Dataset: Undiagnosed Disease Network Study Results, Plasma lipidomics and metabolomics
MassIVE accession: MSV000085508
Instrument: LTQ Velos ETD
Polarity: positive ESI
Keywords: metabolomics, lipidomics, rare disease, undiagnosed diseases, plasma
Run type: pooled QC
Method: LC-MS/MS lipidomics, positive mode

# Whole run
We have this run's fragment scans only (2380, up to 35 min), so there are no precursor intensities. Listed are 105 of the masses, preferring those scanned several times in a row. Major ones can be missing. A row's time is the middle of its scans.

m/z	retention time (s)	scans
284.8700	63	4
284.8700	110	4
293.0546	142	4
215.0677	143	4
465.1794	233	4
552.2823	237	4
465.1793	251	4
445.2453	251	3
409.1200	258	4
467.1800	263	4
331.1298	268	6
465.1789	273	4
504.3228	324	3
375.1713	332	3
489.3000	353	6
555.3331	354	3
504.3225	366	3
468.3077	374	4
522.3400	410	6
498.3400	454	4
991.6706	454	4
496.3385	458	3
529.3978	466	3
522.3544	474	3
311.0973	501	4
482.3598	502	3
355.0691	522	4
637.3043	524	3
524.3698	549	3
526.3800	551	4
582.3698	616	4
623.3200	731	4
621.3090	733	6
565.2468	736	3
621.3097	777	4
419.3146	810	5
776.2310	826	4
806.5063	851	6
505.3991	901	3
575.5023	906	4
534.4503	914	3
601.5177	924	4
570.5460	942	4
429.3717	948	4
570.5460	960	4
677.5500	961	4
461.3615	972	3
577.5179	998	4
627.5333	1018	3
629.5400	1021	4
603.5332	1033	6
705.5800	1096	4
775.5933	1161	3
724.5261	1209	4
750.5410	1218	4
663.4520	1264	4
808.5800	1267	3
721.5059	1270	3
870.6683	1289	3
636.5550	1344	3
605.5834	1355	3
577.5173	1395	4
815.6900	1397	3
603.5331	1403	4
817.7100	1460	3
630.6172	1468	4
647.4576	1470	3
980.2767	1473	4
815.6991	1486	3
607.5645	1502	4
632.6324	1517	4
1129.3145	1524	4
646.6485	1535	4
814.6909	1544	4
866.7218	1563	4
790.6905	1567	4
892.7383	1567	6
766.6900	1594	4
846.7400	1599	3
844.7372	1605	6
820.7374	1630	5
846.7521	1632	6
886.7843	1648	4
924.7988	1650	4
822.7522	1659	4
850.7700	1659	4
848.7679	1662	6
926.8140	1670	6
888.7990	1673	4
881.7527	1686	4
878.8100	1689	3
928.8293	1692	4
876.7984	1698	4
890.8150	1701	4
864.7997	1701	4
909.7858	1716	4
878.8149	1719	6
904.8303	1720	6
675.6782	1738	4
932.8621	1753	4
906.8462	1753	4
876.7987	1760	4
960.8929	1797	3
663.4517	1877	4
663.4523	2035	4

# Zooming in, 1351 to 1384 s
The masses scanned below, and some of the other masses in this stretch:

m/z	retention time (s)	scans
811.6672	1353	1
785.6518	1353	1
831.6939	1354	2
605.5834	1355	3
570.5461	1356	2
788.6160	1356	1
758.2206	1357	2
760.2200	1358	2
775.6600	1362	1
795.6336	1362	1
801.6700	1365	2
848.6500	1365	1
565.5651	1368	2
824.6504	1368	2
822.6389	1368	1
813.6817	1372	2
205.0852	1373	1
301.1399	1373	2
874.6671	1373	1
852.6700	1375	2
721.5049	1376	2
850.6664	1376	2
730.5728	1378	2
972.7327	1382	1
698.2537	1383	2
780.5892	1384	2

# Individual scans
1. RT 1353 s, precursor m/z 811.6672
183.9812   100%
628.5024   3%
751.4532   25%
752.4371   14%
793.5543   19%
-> Ion formula C47H92N2O6P+; adduct and structure open. This scan alone may not settle the call.

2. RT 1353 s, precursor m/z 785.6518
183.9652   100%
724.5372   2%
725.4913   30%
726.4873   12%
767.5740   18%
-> Best ion formula, uncertain: C45H90N2O6P+. This scan alone may not settle the call.

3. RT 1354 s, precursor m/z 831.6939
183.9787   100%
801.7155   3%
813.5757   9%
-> C47H96N2O7P+; most likely C47H95N2O7P as [M+H]+. No structure assigned. This scan alone may not settle the call.

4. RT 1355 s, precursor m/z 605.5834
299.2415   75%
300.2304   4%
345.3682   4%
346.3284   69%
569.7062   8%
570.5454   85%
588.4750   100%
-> Likely inorganic or metal-containing ion. This scan alone may not settle the call.

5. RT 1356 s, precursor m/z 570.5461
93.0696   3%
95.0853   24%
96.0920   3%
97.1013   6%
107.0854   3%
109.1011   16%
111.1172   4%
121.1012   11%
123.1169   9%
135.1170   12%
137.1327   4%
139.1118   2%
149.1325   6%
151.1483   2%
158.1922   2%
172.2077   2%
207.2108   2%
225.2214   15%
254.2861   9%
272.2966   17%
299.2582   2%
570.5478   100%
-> Small ions: 151.1483 C11H19+, 149.1325 C11H17+, 139.1118 C9H15O+, 137.1327 C10H17+, 135.1170 C10H15+, 123.1169 C9H15+, 121.1012 C9H13+, 111.1172 C8H15+, 109.1011 C8H13+, 107.0854 C8H11+, 97.1013 C7H13+, 95.0853 C7H11+, 93.0696 C7H9+. No confident formula. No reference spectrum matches.

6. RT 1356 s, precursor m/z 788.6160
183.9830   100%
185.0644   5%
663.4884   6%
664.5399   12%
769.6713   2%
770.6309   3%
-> Best ion formula, uncertain: C44H87NO8P+. This scan alone may not settle the call. Some main peaks are unassigned, so the spectrum may be mixed.

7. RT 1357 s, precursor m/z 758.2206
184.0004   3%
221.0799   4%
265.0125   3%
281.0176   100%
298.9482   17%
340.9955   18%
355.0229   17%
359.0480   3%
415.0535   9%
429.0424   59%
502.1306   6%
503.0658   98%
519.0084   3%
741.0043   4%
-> Likely siloxane background ion. This scan alone may not settle the call.

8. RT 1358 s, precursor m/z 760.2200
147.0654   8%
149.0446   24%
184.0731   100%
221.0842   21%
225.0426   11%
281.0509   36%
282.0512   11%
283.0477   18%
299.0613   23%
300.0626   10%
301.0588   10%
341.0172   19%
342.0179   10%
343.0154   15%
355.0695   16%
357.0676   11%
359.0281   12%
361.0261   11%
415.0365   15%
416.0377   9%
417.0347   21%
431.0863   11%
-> Small ions: 149.0446 C5H9O5+, 147.0654 C6H11O4+. No confident formula. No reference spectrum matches.

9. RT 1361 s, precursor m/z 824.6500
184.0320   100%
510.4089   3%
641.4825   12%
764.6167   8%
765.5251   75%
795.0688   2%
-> Best ion formula, uncertain: C48H91NO7P+. This scan alone may not settle the call.

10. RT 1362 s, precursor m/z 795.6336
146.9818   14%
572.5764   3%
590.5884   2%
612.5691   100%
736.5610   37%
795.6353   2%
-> C44H89N2NaO6P+; most likely C44H89N2O6P as [M+Na]+. No structure assigned. Class: Sphingolipids.
Assigned peaks:
  795.6353 C44H89N2NaO6P+ (precursor)
  736.5610 C41H80NNaO6P+ loss of C3H9N
  146.9818 C2H5NaO4P+

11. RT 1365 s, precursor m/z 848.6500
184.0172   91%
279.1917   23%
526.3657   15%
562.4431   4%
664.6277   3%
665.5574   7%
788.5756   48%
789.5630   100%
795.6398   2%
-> Best ion formula, uncertain: C50H91NO7P+. This scan alone may not settle the call.

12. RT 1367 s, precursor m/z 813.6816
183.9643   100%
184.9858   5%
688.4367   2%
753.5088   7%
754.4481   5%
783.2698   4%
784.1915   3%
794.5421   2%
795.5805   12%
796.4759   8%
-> Best ion formula, uncertain: C47H94N2O6P+. This scan alone may not settle the call. Some main peaks are unassigned, so the spectrum may be mixed.

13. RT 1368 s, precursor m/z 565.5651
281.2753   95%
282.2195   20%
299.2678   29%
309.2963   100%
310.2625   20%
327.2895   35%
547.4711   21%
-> Ion formula C36H73N2O2+; adduct and structure open. This scan alone may not settle the call. Some main peaks are unassigned, so the spectrum may be mixed.

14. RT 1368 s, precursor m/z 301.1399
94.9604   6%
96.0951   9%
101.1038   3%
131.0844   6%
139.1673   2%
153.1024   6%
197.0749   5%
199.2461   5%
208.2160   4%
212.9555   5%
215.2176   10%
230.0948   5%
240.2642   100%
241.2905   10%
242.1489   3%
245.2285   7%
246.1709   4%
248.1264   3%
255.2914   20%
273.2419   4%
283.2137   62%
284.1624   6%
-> Best ion formula, uncertain: C16H22NaO4+. This scan alone may not settle the call.

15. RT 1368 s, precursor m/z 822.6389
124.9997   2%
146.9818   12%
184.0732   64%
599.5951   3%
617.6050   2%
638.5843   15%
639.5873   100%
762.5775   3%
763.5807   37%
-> Tentatively the lipid PC O-40:5 (C48H88NO7P, [M+H]+).
Assigned peaks:
  639.5873 C47H75+
  184.0732 C5H15NO4P+

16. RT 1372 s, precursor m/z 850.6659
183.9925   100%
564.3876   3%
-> Tentatively the lipid PC 42:3 (C50H94NO8P, [M+H-H2O]+). This scan alone may not settle the call.
Assigned peaks:
  183.9925 C7H5O4P+•

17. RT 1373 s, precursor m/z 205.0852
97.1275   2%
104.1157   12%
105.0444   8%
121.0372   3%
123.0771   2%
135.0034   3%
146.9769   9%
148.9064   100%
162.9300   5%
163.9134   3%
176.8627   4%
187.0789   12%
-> Best ion formula, uncertain: C12H13O3+. This scan alone may not settle the call. Some main peaks are unassigned, so the spectrum may be mixed.

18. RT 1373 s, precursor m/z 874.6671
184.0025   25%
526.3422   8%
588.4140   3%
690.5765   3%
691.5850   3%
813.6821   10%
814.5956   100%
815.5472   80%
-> Best ion formula, uncertain: C52H93NO7P+. This scan alone may not settle the call. Some main peaks are unassigned, so the spectrum may be mixed.

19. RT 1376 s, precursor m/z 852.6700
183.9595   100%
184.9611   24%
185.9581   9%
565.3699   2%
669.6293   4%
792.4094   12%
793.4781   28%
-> Best ion formula, uncertain: C50H93NO7P+. The selected precursor is its M+2 isotope peak.

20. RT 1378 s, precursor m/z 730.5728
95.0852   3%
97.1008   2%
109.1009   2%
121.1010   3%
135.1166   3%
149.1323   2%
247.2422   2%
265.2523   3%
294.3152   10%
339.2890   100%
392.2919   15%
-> Ion formula C41H81NO7P+; adduct and structure open. Class: Glycerophospholipids.
Assigned peaks:
  392.2919 C20H43NO4P+
  339.2890 C21H39O3+
  294.3152 C20H40N+

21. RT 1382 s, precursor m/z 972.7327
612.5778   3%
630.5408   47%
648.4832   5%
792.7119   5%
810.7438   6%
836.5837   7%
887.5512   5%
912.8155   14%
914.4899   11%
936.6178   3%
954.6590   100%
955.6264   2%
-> Best ion formula, uncertain: C54H102NO13+. This scan alone may not settle the call. Some main peaks are unassigned, so the spectrum may be mixed.

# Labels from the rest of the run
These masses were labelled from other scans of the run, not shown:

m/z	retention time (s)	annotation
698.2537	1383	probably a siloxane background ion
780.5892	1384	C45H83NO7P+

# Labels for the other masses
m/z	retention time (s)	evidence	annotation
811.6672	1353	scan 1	probably C47H92N2O6P+
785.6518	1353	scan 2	tentatively C45H90N2O6P+
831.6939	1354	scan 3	probably C47H95N2O7P [M+H]+
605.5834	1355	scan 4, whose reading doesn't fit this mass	unknown
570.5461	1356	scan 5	unknown
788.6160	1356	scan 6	tentatively C44H87NO8P+ (the spectrum may be mixed)
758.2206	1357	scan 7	probably a siloxane background ion
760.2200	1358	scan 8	unknown
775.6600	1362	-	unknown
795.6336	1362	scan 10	probably C44H89N2O6P [M+Na]+
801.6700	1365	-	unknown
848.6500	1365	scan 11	tentatively C50H91NO7P+
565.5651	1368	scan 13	probably C36H73N2O2+ (the spectrum may be mixed)
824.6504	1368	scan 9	tentatively C48H91NO7P+
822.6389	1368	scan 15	tentatively PC O-40:5, C48H88NO7P [M+H]+
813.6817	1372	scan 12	tentatively C47H94N2O6P+ (the spectrum may be mixed)
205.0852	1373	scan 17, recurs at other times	tentatively C12H13O3+ (the spectrum may be mixed) (perhaps background, or a peak's tail)
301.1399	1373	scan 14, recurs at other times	tentatively C16H22NaO4+ (perhaps background, or a peak's tail)
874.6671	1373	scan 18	tentatively C52H93NO7P+ (the spectrum may be mixed)
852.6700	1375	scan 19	perhaps an isotope peak of C50H93NO7P+
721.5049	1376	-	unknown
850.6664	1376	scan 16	tentatively PC 42:3, C50H94NO8P [M+H-H2O]+
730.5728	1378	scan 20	C41H81NO7P+
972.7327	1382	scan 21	tentatively C54H102NO13+ (the spectrum may be mixed)